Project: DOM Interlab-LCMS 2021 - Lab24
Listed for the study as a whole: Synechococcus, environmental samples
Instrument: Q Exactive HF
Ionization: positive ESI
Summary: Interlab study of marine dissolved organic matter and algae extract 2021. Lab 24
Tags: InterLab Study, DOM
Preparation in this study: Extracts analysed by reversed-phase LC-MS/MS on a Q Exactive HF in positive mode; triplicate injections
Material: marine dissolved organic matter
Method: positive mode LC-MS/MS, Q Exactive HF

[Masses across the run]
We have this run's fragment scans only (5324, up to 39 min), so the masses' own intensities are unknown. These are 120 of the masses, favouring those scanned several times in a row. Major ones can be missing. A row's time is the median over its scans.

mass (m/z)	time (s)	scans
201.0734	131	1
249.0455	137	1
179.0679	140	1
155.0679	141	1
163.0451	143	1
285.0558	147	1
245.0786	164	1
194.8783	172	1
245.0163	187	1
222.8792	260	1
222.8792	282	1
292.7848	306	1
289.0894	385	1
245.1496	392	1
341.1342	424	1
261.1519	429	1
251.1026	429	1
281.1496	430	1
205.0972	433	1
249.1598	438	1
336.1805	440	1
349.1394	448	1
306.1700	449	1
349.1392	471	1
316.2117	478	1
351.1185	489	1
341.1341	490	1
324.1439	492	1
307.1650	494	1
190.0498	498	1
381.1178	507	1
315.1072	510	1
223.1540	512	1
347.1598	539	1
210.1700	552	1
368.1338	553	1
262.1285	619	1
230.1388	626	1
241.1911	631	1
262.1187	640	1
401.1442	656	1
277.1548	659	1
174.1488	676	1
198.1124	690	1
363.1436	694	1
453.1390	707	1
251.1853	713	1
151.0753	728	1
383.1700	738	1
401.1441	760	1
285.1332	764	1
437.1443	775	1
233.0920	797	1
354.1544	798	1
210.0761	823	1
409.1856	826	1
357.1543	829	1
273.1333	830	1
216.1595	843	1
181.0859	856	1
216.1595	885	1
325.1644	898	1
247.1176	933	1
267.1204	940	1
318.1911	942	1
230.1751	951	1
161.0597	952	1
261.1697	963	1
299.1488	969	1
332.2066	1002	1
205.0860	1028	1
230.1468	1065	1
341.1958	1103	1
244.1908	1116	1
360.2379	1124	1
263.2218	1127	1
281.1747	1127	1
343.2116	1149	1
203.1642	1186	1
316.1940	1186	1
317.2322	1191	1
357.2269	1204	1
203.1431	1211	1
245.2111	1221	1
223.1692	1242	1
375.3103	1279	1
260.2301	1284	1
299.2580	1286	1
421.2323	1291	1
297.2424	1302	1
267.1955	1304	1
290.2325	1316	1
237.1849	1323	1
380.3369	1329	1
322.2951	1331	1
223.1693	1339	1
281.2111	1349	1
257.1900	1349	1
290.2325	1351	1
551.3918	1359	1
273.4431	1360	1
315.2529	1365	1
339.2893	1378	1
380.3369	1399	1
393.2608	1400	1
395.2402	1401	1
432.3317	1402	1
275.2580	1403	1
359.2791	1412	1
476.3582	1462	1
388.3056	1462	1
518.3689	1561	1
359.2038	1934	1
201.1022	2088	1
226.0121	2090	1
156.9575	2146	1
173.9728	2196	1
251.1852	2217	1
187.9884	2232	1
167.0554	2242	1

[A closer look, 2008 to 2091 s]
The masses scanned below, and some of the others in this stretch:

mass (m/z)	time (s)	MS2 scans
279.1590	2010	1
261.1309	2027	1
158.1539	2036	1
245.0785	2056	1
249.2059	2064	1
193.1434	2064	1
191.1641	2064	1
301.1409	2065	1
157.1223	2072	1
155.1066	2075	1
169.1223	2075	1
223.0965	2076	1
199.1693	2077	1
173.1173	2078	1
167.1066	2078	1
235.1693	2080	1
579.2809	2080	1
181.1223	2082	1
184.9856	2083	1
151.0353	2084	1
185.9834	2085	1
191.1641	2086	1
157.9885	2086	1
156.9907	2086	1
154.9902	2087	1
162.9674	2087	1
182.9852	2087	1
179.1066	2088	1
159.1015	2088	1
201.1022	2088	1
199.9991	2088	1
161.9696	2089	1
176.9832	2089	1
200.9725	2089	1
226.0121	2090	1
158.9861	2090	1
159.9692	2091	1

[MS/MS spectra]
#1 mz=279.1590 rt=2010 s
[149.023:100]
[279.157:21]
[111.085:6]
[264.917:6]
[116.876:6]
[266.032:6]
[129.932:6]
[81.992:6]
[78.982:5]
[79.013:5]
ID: Ion C16H23O4+, likely [M+H]+ of C16H22O4; structure open.
Candidates for C16H22O4 [M+H]+, with the chance of each:
  Octyl hydrogen phthalate, CCCCCCCCOC(=O)c1ccccc1C(=O)O, p=0.14
  Diisobutyl phthalate, CC(C)COC(=O)c1ccccc1C(=O)OCC(C)C, p=0.06
  Dibutyl phthalate, CCCCOC(=O)c1ccccc1C(=O)OCCCC, p=0.05
  none of these, p=0.75
Fragment ions:
  279.157: C16H23O4+ precursor
  149.023: C8H5O3+

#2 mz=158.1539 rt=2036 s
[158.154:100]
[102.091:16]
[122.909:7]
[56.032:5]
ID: Ion C9H20NO+, likely [M+H]+ of C9H19NO; structure open.
Fragment ions:
  158.154: C9H20NO+ precursor
  102.091: C5H12NO+ loss of C4H8

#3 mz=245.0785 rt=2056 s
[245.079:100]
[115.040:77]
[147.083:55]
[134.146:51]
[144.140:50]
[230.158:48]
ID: The ion is C12H14NaO4+. This ion alone may not settle the call.

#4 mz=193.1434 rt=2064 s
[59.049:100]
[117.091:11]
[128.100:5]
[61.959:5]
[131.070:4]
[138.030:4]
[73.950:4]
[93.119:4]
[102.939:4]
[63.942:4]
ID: Ion C9H21O4+, likely [M+H]+ of C9H20O4; structure open.
Candidates for C9H20O4 [M+H]+, with the chance of each:
  3-[3-(3-hydroxypropoxy)propoxy]propan-1-ol, OCCCOCCCOCCCO, p=0.22
  2-[2-(2-hydroxypropoxy)propoxy]propan-1-ol, CC(O)COC(C)COC(C)CO, p=0.09
  CC(CO)OCCCOCCCO (in silico), p=0.04
  none of these, p=0.65
Fragment ions:
  131.070: C6H11O3+
  117.091: C6H13O2+ loss of C3H8O2
  59.049: C3H7O+

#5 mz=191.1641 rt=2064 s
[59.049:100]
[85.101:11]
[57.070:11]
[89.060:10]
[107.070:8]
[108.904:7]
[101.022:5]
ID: Ion C10H23O3+, likely [M+H]+ of C10H22O3; structure open.
Fragment ions:
  107.070: C4H11O3+ loss of C6H12
  89.060: C4H9O2+
  85.101: C6H13+
  59.049: C3H7O+
  57.070: C4H9+

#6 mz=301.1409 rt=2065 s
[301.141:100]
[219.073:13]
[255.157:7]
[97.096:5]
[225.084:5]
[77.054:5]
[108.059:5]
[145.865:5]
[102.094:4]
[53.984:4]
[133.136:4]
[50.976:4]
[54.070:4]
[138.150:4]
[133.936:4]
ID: The ion is C16H22NaO4+. This ion alone may not settle the call.

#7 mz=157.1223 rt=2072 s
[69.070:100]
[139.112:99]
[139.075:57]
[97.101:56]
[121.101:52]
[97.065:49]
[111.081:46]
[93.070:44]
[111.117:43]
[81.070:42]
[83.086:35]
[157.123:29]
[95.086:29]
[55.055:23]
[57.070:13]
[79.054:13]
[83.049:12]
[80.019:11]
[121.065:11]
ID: Ion C9H17O2+, likely [M+H]+ of C9H16O2; structure open.
Candidates for C9H16O2 [M+H]+, with the chance of each:
  Hept-trans-2-en-1-yl acetate, CCCCC=CCOC(C)=O, p=0.03
  hex-2-en-1-yl propanoate, CCCC=CCOC(=O)CC, p=0.03
  Delta-nonalactone, CCCCC1CCCC(=O)O1, p=0.03
  Allyl hexanoate, C=CCOC(=O)CCCCC, p=0.03
  none of these, p=0.88
Fragment ions:
  157.123: C9H17O2+ precursor
  139.112: C9H15O+ loss of H2O
  121.101: C9H13+ loss of 2 H2O
  111.117: C8H15+ loss of CH2O2
  111.081: C7H11O+ loss of C2H6O
  97.101: C7H13+ loss of C2H4O2
  97.065: C6H9O+ loss of C3H8O
  95.086: C7H11+ loss of C2H6O2
  93.070: C7H9+
  83.086: C6H11+ loss of C3H6O2
  83.049: C5H7O+ loss of C4H10O
  81.070: C6H9+ loss of C3H8O2
  79.054: C6H7+
  69.070: C5H9+ loss of C4H8O2
  57.070: C4H9+
  55.055: C4H7+

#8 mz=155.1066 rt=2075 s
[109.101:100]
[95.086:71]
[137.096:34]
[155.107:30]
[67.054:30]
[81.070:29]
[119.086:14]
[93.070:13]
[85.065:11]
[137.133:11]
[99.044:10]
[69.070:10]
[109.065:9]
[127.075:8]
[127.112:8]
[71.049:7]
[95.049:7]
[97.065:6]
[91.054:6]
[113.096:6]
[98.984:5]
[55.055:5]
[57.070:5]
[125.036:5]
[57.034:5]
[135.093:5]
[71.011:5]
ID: The ion is C9H15O2+.
Fragment ions:
  155.107: C9H15O2+ precursor
  137.096: C9H13O+ loss of H2O
  127.112: C8H15O+ loss of CO
  127.075: C7H11O2+ loss of C2H4
  119.086: C9H11+ loss of 2 H2O
  113.096: C7H13O+ loss of C2H2O
  109.101: C8H13+ loss of CH2O2
  109.065: C7H9O+ loss of C2H6O
  99.044: C5H7O2+ loss of C4H8
  97.065: C6H9O+ loss of C3H6O
  95.086: C7H11+ loss of C2H4O2
  95.049: C6H7O+ loss of C3H8O
  93.070: C7H9+ loss of C2H6O2
  91.054: C7H7+
  85.065: C5H9O+ loss of C4H6O
  81.070: C6H9+ loss of C3H6O2
  71.049: C4H7O+ loss of C5H8O
  69.070: C5H9+ loss of C4H6O2
  67.054: C5H7+ loss of C4H8O2
  57.070: C4H9+ loss of C5H6O2
  57.034: C3H5O+ loss of C6H10O
  55.055: C4H7+

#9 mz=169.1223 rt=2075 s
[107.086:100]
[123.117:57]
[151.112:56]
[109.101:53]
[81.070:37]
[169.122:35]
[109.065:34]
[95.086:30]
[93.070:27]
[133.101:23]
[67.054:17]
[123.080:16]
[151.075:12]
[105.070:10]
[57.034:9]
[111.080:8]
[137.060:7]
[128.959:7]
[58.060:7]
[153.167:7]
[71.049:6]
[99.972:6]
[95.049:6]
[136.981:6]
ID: Ion C10H17O2+, likely [M+H]+ of C10H16O2; structure open.
Fragment ions:
  169.122: C10H17O2+ precursor
  151.112: C10H15O+ loss of H2O
  133.101: C10H13+ loss of 2 H2O
  123.117: C9H15+ loss of CH2O2
  123.080: C8H11O+ loss of C2H6O
  111.080: C7H11O+ loss of C3H6O
  109.101: C8H13+ loss of C2H4O2
  109.065: C7H9O+ loss of C3H8O
  107.086: C8H11+ loss of C2H6O2
  105.070: C8H9+
  95.086: C7H11+ loss of C3H6O2
  95.049: C6H7O+ loss of C4H10O
  93.070: C7H9+ loss of C3H8O2
  81.070: C6H9+ loss of C4H8O2
  71.049: C4H7O+ loss of C6H10O
  67.054: C5H7+
  57.034: C3H5O+

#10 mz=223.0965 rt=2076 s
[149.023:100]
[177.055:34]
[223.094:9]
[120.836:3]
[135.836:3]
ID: Ion C12H15O4+, likely [M+H]+ of C12H14O4; structure open.
Candidates for C12H14O4 [M+H]+, with the chance of each:
  Diethyl phthalate, CCOC(=O)c1ccccc1C(=O)OCC, p=0.32
  none of these, p=0.68
Fragment ions:
  223.094: C12H15O4+ precursor
  177.055: C10H9O3+ loss of C2H6O
  149.023: C8H5O3+ loss of C4H10O

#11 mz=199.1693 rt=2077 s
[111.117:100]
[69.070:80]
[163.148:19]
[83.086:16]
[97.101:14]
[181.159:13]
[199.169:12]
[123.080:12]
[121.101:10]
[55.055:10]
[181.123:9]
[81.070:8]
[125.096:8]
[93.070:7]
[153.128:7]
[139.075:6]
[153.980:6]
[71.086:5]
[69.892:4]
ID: The ion is C12H23O2+.
Fragment ions:
  199.169: C12H23O2+ precursor
  181.159: C12H21O+ loss of H2O
  163.148: C12H19+ loss of 2 H2O
  153.128: C10H17O+ loss of C2H6O
  125.096: C8H13O+ loss of C4H10O
  121.101: C9H13+
  111.117: C8H15+ loss of C4H8O2
  97.101: C7H13+
  93.070: C7H9+
  83.086: C6H11+
  81.070: C6H9+
  71.086: C5H11+
  69.070: C5H9+
  55.055: C4H7+

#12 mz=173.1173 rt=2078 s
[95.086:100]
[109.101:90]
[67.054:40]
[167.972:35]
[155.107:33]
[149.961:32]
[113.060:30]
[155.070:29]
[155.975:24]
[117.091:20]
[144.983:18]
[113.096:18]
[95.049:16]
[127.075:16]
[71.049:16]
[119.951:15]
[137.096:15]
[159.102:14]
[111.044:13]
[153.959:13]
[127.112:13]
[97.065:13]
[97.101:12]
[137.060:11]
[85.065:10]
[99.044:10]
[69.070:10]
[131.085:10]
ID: The ion is C9H17O3+.
Fragment ions:
  159.102: C8H15O3+ loss of CH2
  155.107: C9H15O2+ loss of H2O
  137.096: C9H13O+ loss of 2 H2O
  127.112: C8H15O+ loss of CH2O2
  127.075: C7H11O2+ loss of C2H6O
  117.091: C6H13O2+ loss of C3H4O
  113.096: C7H13O+ loss of C2H4O2
  113.060: C6H9O2+ loss of C3H8O
  111.044: C6H7O2+
  109.101: C8H13+ loss of CH2O2 + H2O
  99.044: C5H7O2+ loss of C4H10O
  97.101: C7H13+ loss of C2H4O3
  97.065: C6H9O+ loss of C3H8O2
  95.086: C7H11+ loss of C2H6O3
  95.049: C6H7O+
  85.065: C5H9O+ loss of C4H8O2
  71.049: C4H7O+
  69.070: C5H9+
  67.054: C5H7+

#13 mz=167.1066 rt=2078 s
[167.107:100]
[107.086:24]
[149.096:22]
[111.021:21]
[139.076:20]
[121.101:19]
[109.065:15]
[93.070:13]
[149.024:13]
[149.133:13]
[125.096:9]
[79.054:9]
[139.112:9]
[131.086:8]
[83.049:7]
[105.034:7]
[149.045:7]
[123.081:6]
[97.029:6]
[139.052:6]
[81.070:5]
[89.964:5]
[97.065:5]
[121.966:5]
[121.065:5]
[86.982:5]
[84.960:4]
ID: The ion is C10H15O2+. Possibly formed in the source.
Fragment ions:
  167.107: C10H15O2+ precursor
  149.096: C10H13O+ loss of H2O
  139.112: C9H15O+ loss of CO
  139.076: C8H11O2+ loss of C2H4
  131.086: C10H11+ loss of 2 H2O
  125.096: C8H13O+ loss of C2H2O
  123.081: C8H11O+ loss of C2H4O
  121.101: C9H13+ loss of CH2O2
  121.065: C8H9O+ loss of C2H6O
  109.065: C7H9O+ loss of C3H6O
  107.086: C8H11+ loss of C2H4O2
  105.034: C7H5O+
  97.065: C6H9O+ loss of C4H6O
  97.029: C5H5O2+ loss of C5H10
  93.070: C7H9+ loss of C3H6O2
  83.049: C5H7O+ loss of C5H8O
  81.070: C6H9+ loss of C4H6O2
  79.054: C6H7+ loss of C4H8O2

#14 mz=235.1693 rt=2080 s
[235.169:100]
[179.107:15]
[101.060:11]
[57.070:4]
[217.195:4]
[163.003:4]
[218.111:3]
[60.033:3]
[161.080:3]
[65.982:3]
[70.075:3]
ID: Ion C15H23O2+, likely [M+H]+ of C15H22O2; structure open. A better scan would help confirm this.
Candidates for C15H22O2 [M+H]+, with the chance of each:
  3,5-Ditert-butyl-4-hydroxybenzaldehyde, CC(C)(C)c1cc(C=O)cc(C(C)(C)C)c1O, p=0.24
  butyl 4-tert-butylbenzoate, CCCCOC(=O)c1ccc(C(C)(C)C)cc1, p=0.03
  none of these, p=0.73
Fragment ions:
  235.169: C15H23O2+ precursor
  179.107: C11H15O2+ loss of C4H8
  101.060: C5H9O2+
  57.070: C4H9+

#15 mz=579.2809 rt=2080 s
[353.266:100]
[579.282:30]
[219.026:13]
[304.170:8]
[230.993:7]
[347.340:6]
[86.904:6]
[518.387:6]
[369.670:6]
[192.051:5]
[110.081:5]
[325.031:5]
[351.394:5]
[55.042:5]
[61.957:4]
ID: A weak lead: SQMG 16:0, C25H48O11S, [M+Na]+. This ion alone may not settle the call.
Fragment ions:
  579.282: C25H48NaO11S+ precursor
  353.266: C19H38NaO4+

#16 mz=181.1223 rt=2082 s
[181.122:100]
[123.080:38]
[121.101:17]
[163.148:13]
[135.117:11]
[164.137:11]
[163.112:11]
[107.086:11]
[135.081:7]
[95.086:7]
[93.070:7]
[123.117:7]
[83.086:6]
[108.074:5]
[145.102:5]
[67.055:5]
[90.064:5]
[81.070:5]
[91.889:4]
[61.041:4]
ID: The ion is C11H17O2+.
Fragment ions:
  181.122: C11H17O2+ precursor
  163.112: C11H15O+ loss of H2O
  145.102: C11H13+ loss of 2 H2O
  135.117: C10H15+ loss of CH2O2
  135.081: C9H11O+ loss of C2H6O
  123.117: C9H15+ loss of C2H2O2
  123.080: C8H11O+ loss of C3H6O
  121.101: C9H13+ loss of C2H4O2
  107.086: C8H11+ loss of C3H6O2
  95.086: C7H11+ loss of C4H6O2
  93.070: C7H9+ loss of C4H8O2
  83.086: C6H11+ loss of C5H6O2
  81.070: C6H9+
  67.055: C5H7+

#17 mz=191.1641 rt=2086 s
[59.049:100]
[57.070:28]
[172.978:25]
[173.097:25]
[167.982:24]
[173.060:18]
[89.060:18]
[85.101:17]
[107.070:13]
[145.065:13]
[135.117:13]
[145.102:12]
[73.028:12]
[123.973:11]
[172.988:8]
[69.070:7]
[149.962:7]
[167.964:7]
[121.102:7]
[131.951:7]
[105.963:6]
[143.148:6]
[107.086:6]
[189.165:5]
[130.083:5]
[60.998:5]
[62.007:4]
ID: Ion C10H23O3+, likely [M+H]+ of C10H22O3; structure open.
Fragment ions:
  121.102: C9H13+
  107.086: C8H11+
  107.070: C4H11O3+ loss of C6H12
  89.060: C4H9O2+
  85.101: C6H13+
  73.028: C3H5O2+
  69.070: C5H9+
  59.049: C3H7O+
  57.070: C4H9+

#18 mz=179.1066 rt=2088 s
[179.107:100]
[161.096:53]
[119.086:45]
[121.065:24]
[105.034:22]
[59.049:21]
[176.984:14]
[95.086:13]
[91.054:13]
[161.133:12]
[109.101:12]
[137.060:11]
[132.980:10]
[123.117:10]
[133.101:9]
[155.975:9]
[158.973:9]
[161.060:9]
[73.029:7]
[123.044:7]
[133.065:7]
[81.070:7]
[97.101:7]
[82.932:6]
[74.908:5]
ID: The ion is C11H15O2+.
Fragment ions:
  179.107: C11H15O2+ precursor
  161.096: C11H13O+ loss of H2O
  137.060: C8H9O2+ loss of C3H6
  133.101: C10H13+ loss of CH2O2
  133.065: C9H9O+ loss of C2H6O
  123.117: C9H15+ loss of C2O2
  123.044: C7H7O2+ loss of C4H8
  121.065: C8H9O+ loss of C3H6O
  119.086: C9H11+ loss of C2H4O2
  109.101: C8H13+ loss of C3H2O2
  105.034: C7H5O+ loss of C4H10O
  97.101: C7H13+ loss of C4H2O2
  95.086: C7H11+ loss of C4H4O2
  91.054: C7H7+ loss of C4H8O2
  81.070: C6H9+ loss of C5H6O2
  73.029: C3H5O2+
  59.049: C3H7O+

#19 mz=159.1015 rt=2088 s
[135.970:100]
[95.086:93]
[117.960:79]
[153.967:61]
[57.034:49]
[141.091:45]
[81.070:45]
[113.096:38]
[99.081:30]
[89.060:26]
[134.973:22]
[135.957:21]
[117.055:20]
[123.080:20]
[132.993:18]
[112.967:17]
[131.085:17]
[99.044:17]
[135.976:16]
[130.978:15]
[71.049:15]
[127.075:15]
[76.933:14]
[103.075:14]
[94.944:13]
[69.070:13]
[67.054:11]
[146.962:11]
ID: Ion C8H15O3+, likely [M+H]+ of C8H14O3; structure open.
Fragment ions:
  141.091: C8H13O2+ loss of H2O
  127.075: C7H11O2+ loss of CH4O
  123.080: C8H11O+ loss of 2 H2O
  117.055: C5H9O3+ loss of C3H6
  113.096: C7H13O+ loss of CH2O2
  103.075: C5H11O2+ loss of C3H4O
  99.081: C6H11O+ loss of C2H4O2
  99.044: C5H7O2+ loss of C3H8O
  95.086: C7H11+ loss of CH2O2 + H2O
  89.060: C4H9O2+ loss of C4H6O
  81.070: C6H9+ loss of C2H6O3
  71.049: C4H7O+ loss of C4H8O2
  69.070: C5H9+ loss of C3H6O3
  67.054: C5H7+ loss of C3H8O3
  57.034: C3H5O+

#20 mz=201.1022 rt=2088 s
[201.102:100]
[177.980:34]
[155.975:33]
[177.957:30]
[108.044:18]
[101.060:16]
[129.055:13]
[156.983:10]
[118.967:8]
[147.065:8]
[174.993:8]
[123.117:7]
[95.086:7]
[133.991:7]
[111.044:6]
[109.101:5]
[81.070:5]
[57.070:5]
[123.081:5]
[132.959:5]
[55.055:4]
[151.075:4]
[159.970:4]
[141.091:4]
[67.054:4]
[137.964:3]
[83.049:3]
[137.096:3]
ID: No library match. No confident formula. Low-mass fragments fit 123.117 C9H15+, 123.081 C8H11O+, 109.101 C8H13+, 108.044 C6H6NO+, 95.086 C7H11+, 83.049 C5H7O+, 81.070 C6H9+, 67.054 C5H7+, 55.055 C4H7+.

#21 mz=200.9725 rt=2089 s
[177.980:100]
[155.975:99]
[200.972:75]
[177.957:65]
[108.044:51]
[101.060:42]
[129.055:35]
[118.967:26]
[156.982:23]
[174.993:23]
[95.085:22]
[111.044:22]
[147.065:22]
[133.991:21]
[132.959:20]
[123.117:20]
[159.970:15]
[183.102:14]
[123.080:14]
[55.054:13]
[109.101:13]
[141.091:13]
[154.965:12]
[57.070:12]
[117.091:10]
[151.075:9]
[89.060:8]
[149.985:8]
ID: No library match. No confident formula. Mass differences fit CO2 to 156.982.

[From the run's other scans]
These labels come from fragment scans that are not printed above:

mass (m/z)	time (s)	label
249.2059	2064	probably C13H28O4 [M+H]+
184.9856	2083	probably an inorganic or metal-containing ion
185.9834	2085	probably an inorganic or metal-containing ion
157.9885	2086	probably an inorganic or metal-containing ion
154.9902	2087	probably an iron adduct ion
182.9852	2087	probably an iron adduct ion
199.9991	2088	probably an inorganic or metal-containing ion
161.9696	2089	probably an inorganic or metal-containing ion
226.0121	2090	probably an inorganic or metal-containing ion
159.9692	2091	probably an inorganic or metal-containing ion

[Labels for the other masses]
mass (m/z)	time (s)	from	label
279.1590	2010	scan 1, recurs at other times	probably C16H22O4 [M+H]+ (perhaps background, or a peak's tail)
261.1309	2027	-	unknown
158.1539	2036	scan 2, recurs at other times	probably C9H19NO [M+H]+ (perhaps background, or a peak's tail)
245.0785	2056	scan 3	probably C12H14NaO4+
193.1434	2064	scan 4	probably C9H20O4 [M+H]+
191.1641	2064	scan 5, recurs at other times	probably C10H22O3 [M+H]+ (perhaps background, or a peak's tail)
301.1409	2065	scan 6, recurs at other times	probably C16H22NaO4+ (perhaps background, or a peak's tail)
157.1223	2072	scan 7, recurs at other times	probably C9H16O2 [M+H]+ (perhaps background, or a peak's tail)
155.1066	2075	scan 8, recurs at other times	C9H15O2+ (perhaps background, or a peak's tail)
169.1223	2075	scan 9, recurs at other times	probably C10H16O2 [M+H]+ (perhaps background, or a peak's tail)
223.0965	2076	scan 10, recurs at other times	probably C12H14O4 [M+H]+ (perhaps background, or a peak's tail)
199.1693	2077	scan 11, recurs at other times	C12H23O2+ (perhaps background, or a peak's tail)
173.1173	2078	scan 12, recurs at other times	C9H17O3+ (perhaps background, or a peak's tail)
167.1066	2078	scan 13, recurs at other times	C10H15O2+ (perhaps background, or a peak's tail)
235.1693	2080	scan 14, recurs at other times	probably C15H22O2 [M+H]+ (perhaps background, or a peak's tail)
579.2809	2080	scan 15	tentatively SQMG 16:0, C25H48O11S [M+Na]+
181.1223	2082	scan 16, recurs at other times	C11H17O2+ (perhaps background, or a peak's tail)
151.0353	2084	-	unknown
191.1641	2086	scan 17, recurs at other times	probably C10H22O3 [M+H]+ (perhaps background, or a peak's tail)
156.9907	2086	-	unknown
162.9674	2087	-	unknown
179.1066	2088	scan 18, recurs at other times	C11H15O2+ (perhaps background, or a peak's tail)
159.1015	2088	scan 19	probably C8H14O3 [M+H]+
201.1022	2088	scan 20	unknown
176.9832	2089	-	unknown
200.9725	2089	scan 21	unknown
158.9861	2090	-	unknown